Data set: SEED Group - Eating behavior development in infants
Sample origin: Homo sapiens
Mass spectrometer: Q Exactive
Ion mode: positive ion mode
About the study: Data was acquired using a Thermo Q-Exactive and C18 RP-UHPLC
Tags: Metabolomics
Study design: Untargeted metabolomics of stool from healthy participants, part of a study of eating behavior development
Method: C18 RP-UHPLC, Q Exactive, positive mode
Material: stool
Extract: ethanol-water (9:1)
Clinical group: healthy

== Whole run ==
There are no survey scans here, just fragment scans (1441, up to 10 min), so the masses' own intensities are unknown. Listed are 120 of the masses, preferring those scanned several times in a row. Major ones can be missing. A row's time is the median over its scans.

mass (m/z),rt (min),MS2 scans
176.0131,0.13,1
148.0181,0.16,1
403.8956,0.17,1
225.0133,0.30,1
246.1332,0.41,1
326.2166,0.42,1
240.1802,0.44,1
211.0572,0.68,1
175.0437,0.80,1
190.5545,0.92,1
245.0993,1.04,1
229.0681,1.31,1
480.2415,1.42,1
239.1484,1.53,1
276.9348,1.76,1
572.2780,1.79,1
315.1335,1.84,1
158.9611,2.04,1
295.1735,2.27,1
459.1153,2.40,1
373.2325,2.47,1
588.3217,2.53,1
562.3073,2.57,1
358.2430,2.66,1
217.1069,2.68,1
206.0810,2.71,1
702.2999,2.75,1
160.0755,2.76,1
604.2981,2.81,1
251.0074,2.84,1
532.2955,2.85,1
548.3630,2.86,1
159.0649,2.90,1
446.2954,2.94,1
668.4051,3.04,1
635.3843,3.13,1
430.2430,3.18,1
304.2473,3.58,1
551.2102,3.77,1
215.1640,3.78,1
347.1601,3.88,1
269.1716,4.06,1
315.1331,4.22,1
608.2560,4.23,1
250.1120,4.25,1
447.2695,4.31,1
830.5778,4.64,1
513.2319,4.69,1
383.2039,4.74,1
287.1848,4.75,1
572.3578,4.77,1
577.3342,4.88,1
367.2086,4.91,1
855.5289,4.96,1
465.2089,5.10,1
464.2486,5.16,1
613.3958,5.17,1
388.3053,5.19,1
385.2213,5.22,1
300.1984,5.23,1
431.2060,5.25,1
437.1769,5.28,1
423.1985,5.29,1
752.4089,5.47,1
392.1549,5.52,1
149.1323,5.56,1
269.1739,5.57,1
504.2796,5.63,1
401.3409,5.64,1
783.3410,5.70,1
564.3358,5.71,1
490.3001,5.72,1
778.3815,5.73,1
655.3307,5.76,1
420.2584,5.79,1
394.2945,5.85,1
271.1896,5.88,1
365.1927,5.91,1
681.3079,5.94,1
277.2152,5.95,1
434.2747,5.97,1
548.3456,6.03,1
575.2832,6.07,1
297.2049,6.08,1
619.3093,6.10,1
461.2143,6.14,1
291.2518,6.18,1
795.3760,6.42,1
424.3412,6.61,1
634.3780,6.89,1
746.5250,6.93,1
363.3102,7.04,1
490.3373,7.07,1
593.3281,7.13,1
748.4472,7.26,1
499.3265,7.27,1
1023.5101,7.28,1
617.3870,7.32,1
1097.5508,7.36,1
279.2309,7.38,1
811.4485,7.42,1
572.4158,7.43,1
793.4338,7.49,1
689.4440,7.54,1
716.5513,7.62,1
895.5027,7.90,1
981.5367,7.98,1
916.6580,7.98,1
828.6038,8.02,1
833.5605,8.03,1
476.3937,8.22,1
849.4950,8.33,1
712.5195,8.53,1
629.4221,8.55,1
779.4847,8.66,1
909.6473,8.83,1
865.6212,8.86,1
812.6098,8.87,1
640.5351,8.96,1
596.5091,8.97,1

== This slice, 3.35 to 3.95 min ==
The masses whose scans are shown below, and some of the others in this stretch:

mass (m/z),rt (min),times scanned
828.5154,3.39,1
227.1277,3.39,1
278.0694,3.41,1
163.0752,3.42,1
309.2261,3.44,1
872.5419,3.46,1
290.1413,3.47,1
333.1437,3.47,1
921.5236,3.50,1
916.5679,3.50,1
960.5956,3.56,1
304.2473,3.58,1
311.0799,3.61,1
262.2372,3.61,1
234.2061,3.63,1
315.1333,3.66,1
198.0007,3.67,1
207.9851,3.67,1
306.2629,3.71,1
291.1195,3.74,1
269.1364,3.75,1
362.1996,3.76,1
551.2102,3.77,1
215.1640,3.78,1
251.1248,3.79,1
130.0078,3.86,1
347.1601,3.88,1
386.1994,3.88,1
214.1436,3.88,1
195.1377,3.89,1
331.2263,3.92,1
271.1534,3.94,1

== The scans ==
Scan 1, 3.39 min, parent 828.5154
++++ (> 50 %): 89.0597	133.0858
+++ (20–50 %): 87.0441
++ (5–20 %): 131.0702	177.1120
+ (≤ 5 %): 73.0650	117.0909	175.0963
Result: [M+NH4]+ of C36H74O19, probably OCCOCCOCCOCCOCCOCCOCCOCCOCCOCCOCCOCCOCCOCCOCCOCCOCCOCCO. (p = 0.70).
Assigned peaks:
  87.0441: C4H7O2+
  89.0597: C4H9O2+ from *CCOCCO
  131.0702: C6H11O3+
  177.1120: C8H17O4+ from *CCOCCOCCOCCO
Ranked candidates for C36H74O19 [M+NH4]+:
  OCCOCCOCCOCCOCCOCCOCCOCCOCCOCCOCCOCCOCCOCCOCCOCCOCCOCCO 70%
  none of these 30%

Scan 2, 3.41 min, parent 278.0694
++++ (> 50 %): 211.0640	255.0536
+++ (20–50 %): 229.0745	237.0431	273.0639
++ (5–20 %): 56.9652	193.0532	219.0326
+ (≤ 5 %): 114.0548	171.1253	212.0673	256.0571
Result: Likely metal adduct ion. (p = 0.68)

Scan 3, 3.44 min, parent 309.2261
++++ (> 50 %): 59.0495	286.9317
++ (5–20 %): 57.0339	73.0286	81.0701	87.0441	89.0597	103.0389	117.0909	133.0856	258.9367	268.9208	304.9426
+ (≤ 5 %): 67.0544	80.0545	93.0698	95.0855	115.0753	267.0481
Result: Ion formula probably C15H33O6+. (p = 0.59).
Assigned peaks:
  57.0339: C3H5O+
  59.0495: C3H7O+
  73.0286: C3H5O2+
  81.0701: C6H9+
  87.0441: C4H7O2+
  89.0597: C4H9O2+
  103.0389: C4H7O3+
  117.0909: C6H13O2+

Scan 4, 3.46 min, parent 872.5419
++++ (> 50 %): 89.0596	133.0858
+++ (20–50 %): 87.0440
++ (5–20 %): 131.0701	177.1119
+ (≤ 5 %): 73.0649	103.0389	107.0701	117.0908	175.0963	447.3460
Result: [M+NH4]+ of C38H78O20, probably OCCOCCOCCOCCOCCOCCOCCOCCOCCOCCOCCOCCOCCOCCOCCOCCOCCOCCOCCO. (p = 0.73). Class: Organooxygen compounds.
Assigned peaks:
  87.0440: C4H7O2+
  89.0596: C4H9O2+ from *CCOCCO
  131.0701: C6H11O3+
  177.1119: C8H17O4+ from *CCOCCOCCOCCO
Ranked candidates for C38H78O20 [M+NH4]+:
  OCCOCCOCCOCCOCCOCCOCCOCCOCCOCCOCCOCCOCCOCCOCCOCCOCCOCCOCCO 73%
  none of these 27%

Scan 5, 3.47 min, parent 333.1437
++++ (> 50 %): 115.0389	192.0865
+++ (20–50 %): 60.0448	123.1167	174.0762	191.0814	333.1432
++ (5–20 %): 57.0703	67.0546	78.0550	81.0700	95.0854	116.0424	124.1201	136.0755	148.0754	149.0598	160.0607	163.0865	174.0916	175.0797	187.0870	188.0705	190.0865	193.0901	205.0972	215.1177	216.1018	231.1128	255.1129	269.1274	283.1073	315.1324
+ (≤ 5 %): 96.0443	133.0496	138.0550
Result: Ion C17H21N2O5+, likely [M+H]+ of C17H20N2O5; structure open. This scan alone may not settle the call. (p = 0.89).
Assigned peaks:
  57.0703: C4H9+
  60.0448: C2H6NO+
  67.0546: C5H7+
  78.0550: C2H8NO2+
  81.0700: C6H9+
  95.0854: C7H11+
  96.0443: C5H6NO+
  115.0389: C5H7O3+
  123.1167: C9H15+
  133.0496: C5H9O4+
  136.0755: C8H10NO+
  138.0550: C7H8NO2+
  148.0754: C9H10NO+
  149.0598: C9H9O2+
  160.0607: C6H10NO4+
  163.0865: C9H11N2O+
  174.0762: C7H12NO4+
  174.0916: C11H12NO+
  187.0870: C11H11N2O+
  188.0705: C11H10NO2+
  190.0865: C11H12NO2+
  191.0814: C10H11N2O2+
  192.0865: C7H14NO5+
  205.0972: C11H13N2O2+
  215.1177: C13H15N2O+
  216.1018: C13H14NO2+
  231.1128: C13H15N2O2+
  255.1129: C15H15N2O2+ loss of C2H6O3
  269.1274: C16H17N2O2+ loss of CH2O2 + H2O
  283.1073: C16H15N2O3+
  315.1324: C17H19N2O4+ loss of H2O
  333.1432: C17H21N2O5+ precursor

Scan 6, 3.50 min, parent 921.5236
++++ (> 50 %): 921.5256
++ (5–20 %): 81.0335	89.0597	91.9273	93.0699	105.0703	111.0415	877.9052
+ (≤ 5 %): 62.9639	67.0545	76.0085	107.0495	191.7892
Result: [M+Na]+ of C40H82O21; best candidate, uncertain: OCCOCCOCCOCCOCCOCCOCCOCCOCCOCCOCCOCCOCCOCCOCCOCCOCCOCCOCCOCCO. This scan alone may not settle the call. (p = 0.60).
Assigned peaks:
  67.0545: C5H7+
  81.0335: C5H5O+
  89.0597: C4H9O2+
  93.0699: C7H9+
  105.0703: C8H9+
  107.0495: C7H7O+
  111.0415: C4H8NaO2+
  921.5256: C40H82NaO21+ precursor
Ranked candidates for C40H82O21 [M+Na]+:
  OCCOCCOCCOCCOCCOCCOCCOCCOCCOCCOCCOCCOCCOCCOCCOCCOCCOCCOCCOCCO 60%
  none of these 40%

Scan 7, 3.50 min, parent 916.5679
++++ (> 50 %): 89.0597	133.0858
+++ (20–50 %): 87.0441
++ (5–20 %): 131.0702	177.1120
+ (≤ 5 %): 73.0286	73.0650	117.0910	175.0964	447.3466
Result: Appears at about the same time as scan 6, and the two masses fit one molecule, C40H82O21, as [M+Na]+ there and [M+NH4]+ here. [M+NH4]+ of C40H82O21, probably OCCOCCOCCOCCOCCOCCOCCOCCOCCOCCOCCOCCOCCOCCOCCOCCOCCOCCOCCOCCO. (p = 0.77).
Assigned peaks:
  87.0441: C4H7O2+
  89.0597: C4H9O2+ from *CCOCCO
  131.0702: C6H11O3+
  177.1120: C8H17O4+ from *CCOCCOCCOCCO
Ranked candidates for C40H82O21 [M+NH4]+:
  OCCOCCOCCOCCOCCOCCOCCOCCOCCOCCOCCOCCOCCOCCOCCOCCOCCOCCOCCOCCO 77%
  none of these 23%

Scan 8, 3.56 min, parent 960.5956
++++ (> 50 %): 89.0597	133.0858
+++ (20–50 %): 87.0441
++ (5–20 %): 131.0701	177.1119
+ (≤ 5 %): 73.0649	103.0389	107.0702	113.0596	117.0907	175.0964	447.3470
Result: [M+NH4]+ of C42H86O22, probably OCCOCCOCCOCCOCCOCCOCCOCCOCCOCCOCCOCCOCCOCCOCCOCCOCCOCCOCCOCCOCCO. (p = 0.77).
Assigned peaks:
  87.0441: C4H7O2+
  89.0597: C4H9O2+ from *CCOCCO
  103.0389: C4H7O3+
  131.0701: C6H11O3+
  177.1119: C8H17O4+ from *CCOCCOCCOCCO
  447.3470: C28H47O4+
Ranked candidates for C42H86O22 [M+NH4]+:
  OCCOCCOCCOCCOCCOCCOCCOCCOCCOCCOCCOCCOCCOCCOCCOCCOCCOCCOCCOCCOCCO 77%
  none of these 23%

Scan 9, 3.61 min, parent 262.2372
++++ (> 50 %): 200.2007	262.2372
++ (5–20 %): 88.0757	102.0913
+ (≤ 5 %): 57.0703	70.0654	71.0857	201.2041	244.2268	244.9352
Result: [M+H]+ of C14H31NO3, probably 2-[2-(2-hydroxyethoxy)ethyl-octylamino]ethanol, CCCCCCCCN(CCO)CCOCCO. (p = 0.70). Class: Organonitrogen compounds.
Assigned peaks:
  70.0654: C4H8N+
  88.0757: C4H10NO+
  102.0913: C5H12NO+
  200.2007: C12H26NO+ from *CCN(CCO)CCCCCCCC
  244.2268: C14H30NO2+ loss of H2O
  262.2372: C14H32NO3+ precursor
Ranked candidates for C14H31NO3 [M+H]+:
  2-[2-(2-hydroxyethoxy)ethyl-octylamino]ethanol, CCCCCCCCN(CCO)CCOCCO 70%
  none of these 30%

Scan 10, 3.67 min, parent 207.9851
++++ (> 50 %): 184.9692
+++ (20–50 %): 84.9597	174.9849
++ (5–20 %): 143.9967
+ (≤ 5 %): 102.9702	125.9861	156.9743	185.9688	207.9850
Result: Likely inorganic or metal-containing ion. (p = 0.80)

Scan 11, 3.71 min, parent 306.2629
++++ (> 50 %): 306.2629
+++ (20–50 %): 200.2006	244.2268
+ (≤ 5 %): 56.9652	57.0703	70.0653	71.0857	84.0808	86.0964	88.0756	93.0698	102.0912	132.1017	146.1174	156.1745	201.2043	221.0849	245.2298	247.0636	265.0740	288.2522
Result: [M+H]+ of C16H35NO4; best candidate, uncertain: 2-[2-[2-(2-hydroxyethoxy)ethyl-octylamino]ethoxy]ethanol, CCCCCCCCN(CCOCCO)CCOCCO. (p = 0.58).
Assigned peaks:
  70.0653: C4H8N+
  88.0756: C4H10NO+
  102.0912: C5H12NO+
  132.1017: C6H14NO2+
  146.1174: C7H16NO2+
  200.2006: C12H26NO+
  244.2268: C14H30NO2+ loss of C2H6O2
  288.2522: C16H34NO3+ loss of H2O
  306.2629: C16H36NO4+ precursor
Ranked candidates for C16H35NO4 [M+H]+:
  2-[2-[2-(2-hydroxyethoxy)ethyl-octylamino]ethoxy]ethanol, CCCCCCCCN(CCOCCO)CCOCCO 58%
  none of these 42%

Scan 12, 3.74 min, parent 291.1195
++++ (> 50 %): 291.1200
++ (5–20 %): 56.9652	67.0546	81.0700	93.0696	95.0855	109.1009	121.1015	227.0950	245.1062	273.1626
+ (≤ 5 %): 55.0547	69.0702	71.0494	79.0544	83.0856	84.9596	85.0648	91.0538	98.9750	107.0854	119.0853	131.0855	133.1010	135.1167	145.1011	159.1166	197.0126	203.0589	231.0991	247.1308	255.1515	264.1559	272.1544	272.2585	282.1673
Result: Losses from the precursor: CO2 to 247.1308, C2H4O2 to 231.0991. Small ions: 159.1166 C12H15+, 145.1011 C11H13+, 135.1167 C10H15+, 131.0855 C10H11+, 121.1015 C9H13+, 119.0853 C9H11+, 109.1009 C8H13+, 107.0854 C8H11+, 95.0855 C7H11+, 93.0696 C7H9+, 91.0538 C7H7+, 85.0648 C5H9O+, 83.0856 C6H11+, 81.0700 C6H9+, 79.0544 C6H7+, 71.0494 C4H7O+, 69.0702 C5H9+, 67.0546 C5H7+, 55.0547 C4H7+.

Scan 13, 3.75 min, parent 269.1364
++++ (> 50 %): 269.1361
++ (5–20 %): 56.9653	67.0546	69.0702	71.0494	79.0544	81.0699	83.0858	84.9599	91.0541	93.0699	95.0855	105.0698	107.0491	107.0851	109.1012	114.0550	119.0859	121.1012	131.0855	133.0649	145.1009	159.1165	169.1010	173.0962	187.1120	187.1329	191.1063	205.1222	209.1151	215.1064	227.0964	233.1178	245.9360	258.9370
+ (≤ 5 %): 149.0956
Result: Losses from the precursor: C2H4O2 to 209.1151. Small ions: 169.1010 C13H13+, 159.1165 C12H15+, 145.1009 C11H13+, 131.0855 C10H11+, 121.1012 C9H13+, 119.0859 C9H11+, 109.1012 C8H13+, 107.0851 C8H11+, 107.0491 C7H7O+, 105.0698 C8H9+, 95.0855 C7H11+, 93.0699 C7H9+, 91.0541 C7H7+, 83.0858 C6H11+, 81.0699 C6H9+, 79.0544 C6H7+, 71.0494 C4H7O+, 69.0702 C5H9+, 67.0546 C5H7+. Possible markers: 91.0541 (benzyl or tropylium).

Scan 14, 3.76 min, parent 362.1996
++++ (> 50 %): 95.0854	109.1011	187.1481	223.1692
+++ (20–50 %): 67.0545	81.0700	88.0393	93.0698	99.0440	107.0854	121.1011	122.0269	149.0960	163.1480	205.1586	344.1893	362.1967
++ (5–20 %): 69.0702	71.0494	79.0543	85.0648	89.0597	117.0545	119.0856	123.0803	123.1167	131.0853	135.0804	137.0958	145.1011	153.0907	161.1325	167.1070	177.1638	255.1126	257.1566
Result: Ion C17H32NO5S+, likely [M+H]+ of C17H31NO5S; structure open. (p = 0.75).
Assigned peaks:
  67.0545: C5H7+
  69.0702: C5H9+
  71.0494: C4H7O+
  79.0543: C6H7+
  81.0700: C6H9+
  85.0648: C5H9O+
  88.0393: C3H6NO2+
  93.0698: C7H9+
  95.0854: C7H11+
  99.0440: C5H7O2+
  107.0854: C8H11+
  109.1011: C8H13+
  117.0545: C5H9O3+
  119.0856: C9H11+
  121.1011: C9H13+
  122.0269: C3H8NO2S+
  123.0803: C8H11O+
  123.1167: C9H15+
  131.0853: C10H11+
  135.0804: C9H11O+
  137.0958: C9H13O+
  145.1011: C11H13+
  149.0960: C10H13O+
  153.0907: C9H13O2+
  161.1325: C12H17+
  163.1480: C12H19+
  167.1070: C10H15O2+
  177.1638: C13H21+
  187.1481: C14H19+
  205.1586: C14H21O+
  223.1692: C14H23O2+
  257.1566: C14H25O2S+
  344.1893: C17H30NO4S+ loss of H2O
  362.1967: C17H32NO5S+ precursor

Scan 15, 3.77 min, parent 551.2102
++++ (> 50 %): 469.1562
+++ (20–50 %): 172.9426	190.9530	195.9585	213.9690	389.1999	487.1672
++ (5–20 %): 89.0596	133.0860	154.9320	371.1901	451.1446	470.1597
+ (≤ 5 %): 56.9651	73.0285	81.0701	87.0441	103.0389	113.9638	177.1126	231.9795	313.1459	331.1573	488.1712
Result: Small ions: 89.0596 C4H9O2+. Possible markers: 89.0596 (polyethylene glycol unit).

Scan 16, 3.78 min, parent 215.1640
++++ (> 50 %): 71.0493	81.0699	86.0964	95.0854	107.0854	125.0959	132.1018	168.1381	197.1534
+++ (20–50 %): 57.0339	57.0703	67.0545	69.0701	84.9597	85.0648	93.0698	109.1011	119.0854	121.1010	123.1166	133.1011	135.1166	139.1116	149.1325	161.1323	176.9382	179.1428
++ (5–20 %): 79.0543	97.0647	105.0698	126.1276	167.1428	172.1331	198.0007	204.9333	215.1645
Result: Losses from the precursor: H2O to 197.1534, 2 H2O to 179.1428, 3 H2O to 161.1323. Small ions: 172.1331 C9H18NO2+, 168.1381 C10H18NO+, 167.1428 C11H19O+, 149.1325 C11H17+, 139.1116 C9H15O+, 125.0959 C8H13O+, 123.1166 C9H15+, 109.1011 C8H13+, 97.0647 C6H9O+, 95.0854 C7H11+, 85.0648 C5H9O+, 81.0699 C6H9+, 71.0493 C4H7O+, 69.0701 C5H9+, 67.0545 C5H7+, 57.0703 C4H9+, 57.0339 C3H5O+.

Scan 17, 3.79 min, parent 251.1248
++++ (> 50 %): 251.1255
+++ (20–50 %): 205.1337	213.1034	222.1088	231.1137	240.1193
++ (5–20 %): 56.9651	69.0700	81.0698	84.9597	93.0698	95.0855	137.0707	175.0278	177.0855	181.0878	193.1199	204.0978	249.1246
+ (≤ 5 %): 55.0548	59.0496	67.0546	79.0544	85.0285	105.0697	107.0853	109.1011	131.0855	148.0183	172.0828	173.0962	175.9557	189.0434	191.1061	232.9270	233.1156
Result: Ion formula probably C12H20NaO4+. This scan alone may not settle the call. Some main peaks are unassigned, so the spectrum may be mixed.

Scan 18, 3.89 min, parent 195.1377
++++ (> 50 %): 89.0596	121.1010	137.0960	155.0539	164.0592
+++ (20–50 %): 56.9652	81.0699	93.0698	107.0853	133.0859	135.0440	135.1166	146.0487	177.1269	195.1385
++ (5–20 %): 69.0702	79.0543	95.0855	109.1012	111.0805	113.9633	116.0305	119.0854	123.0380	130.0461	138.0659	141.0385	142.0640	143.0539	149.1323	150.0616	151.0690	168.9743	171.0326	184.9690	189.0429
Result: The ion is C12H19O2+.

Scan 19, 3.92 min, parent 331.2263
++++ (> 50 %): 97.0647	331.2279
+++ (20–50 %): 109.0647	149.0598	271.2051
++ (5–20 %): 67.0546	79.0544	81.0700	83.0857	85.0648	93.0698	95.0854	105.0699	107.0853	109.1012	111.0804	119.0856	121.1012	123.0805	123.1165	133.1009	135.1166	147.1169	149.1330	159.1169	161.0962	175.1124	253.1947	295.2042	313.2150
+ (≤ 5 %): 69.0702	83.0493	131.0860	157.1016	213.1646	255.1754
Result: Ion C21H31O3+, likely [M+H]+ of C21H30O3; structure open. (p = 0.92).
Assigned peaks:
  67.0546: C5H7+
  69.0702: C5H9+
  79.0544: C6H7+
  81.0700: C6H9+
  83.0493: C5H7O+
  83.0857: C6H11+
  85.0648: C5H9O+
  93.0698: C7H9+
  95.0854: C7H11+
  97.0647: C6H9O+
  105.0699: C8H9+
  107.0853: C8H11+
  109.0647: C7H9O+
  109.1012: C8H13+
  111.0804: C7H11O+
  119.0856: C9H11+
  121.1012: C9H13+
  123.0805: C8H11O+
  123.1165: C9H15+
  131.0860: C10H11+
  135.1166: C10H15+
  147.1169: C11H15+
  149.0598: C9H9O2+
  149.1330: C11H17+
  157.1016: C12H13+
  159.1169: C12H15+
  161.0962: C11H13O+
  175.1124: C12H15O+
  253.1947: C19H25+ loss of C2H6O3
  271.2051: C19H27O+ loss of C2H4O2
  295.2042: C21H27O+ loss of 2 H2O
  313.2150: C21H29O2+ loss of H2O
  331.2279: C21H31O3+ precursor
Ranked candidates for C21H30O3 [M+H]+:
  hydroxyprogesterone, CC(=O)C1(O)CCC2C3CCC4=CC(=O)CCC4(C)C3CCC21C 13%
  16alpha-hydroxyprogesterone, CC(=O)C1C(O)CC2C3CCC4=CC(=O)CCC4(C)C3CCC21C 10%
  21-hydroxyprogesterone64-85-7, CC12CCC(=O)C=C1CCC1C2CCC2(C)C(C(=O)CO)CCC12 6%
  CC(=O)C1CCC2(O)C3CCC4=CC(=O)CCC4(C)C3CCC12C 5%
  CC12CCC(=O)C=C1CCC1C2CCC2(C)C1CCC21OC1(C)O 4%
  none of these 62%

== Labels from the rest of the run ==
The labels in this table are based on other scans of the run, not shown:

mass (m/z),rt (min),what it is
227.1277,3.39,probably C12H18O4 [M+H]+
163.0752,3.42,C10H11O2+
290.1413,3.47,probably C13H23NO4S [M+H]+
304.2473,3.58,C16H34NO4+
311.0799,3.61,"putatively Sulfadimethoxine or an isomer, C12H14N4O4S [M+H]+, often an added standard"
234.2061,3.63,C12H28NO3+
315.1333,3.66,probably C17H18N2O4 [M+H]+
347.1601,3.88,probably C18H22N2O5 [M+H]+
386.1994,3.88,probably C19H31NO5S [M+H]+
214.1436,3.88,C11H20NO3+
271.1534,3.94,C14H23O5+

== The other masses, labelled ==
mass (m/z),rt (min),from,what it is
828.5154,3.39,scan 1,"likely OCCOCCOCCOCCOCCOCCOCCOCCOCCOCCOCCOCCOCCOCCOCCOCCOCCOCCO, C36H74O19 [M+NH4]+, usually a lab contaminant"
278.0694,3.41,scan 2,probably a metal adduct ion
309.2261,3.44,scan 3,tentatively C15H33O6+
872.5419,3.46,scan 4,"likely OCCOCCOCCOCCOCCOCCOCCOCCOCCOCCOCCOCCOCCOCCOCCOCCOCCOCCOCCO, C38H78O20 [M+NH4]+, usually a lab contaminant"
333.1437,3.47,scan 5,probably C17H20N2O5 [M+H]+
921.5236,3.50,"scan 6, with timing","probably [M+Na]+ of the molecule that gives 916.5679 (C40H82O21), usually a lab contaminant"
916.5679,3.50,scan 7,"likely OCCOCCOCCOCCOCCOCCOCCOCCOCCOCCOCCOCCOCCOCCOCCOCCOCCOCCOCCOCCO, C40H82O21 [M+NH4]+, usually a lab contaminant"
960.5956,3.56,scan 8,"likely OCCOCCOCCOCCOCCOCCOCCOCCOCCOCCOCCOCCOCCOCCOCCOCCOCCOCCOCCOCCOCCO, C42H86O22 [M+NH4]+, usually a lab contaminant"
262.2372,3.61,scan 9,"likely 2-[2-(2-hydroxyethoxy)ethyl-octylamino]ethanol, C14H31NO3 [M+H]+, usually a lab contaminant"
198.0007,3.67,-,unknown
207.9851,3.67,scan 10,probably an inorganic or metal-containing ion
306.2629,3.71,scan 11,"tentatively 2-[2-[2-(2-hydroxyethoxy)ethyl-octylamino]ethoxy]ethanol, C16H35NO4 [M+H]+, usually a lab contaminant"
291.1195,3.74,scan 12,unknown
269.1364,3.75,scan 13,unknown
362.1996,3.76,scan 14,probably C17H31NO5S [M+H]+
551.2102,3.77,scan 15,unknown
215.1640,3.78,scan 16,unknown
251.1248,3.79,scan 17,tentatively C12H20NaO4+ (the spectrum may be mixed)
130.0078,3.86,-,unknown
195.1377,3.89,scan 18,probably C12H19O2+
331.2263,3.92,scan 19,probably C21H30O3 [M+H]+

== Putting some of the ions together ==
- At 3.50 min, 2 masses probably come from one molecule, likely OCCOCCOCCOCCOCCOCCOCCOCCOCCOCCOCCOCCOCCOCCOCCOCCOCCOCCOCCOCCO (C40H82O21), usually a lab contaminant: 916.5679 [M+NH4]+ and 921.5236 [M+Na]+.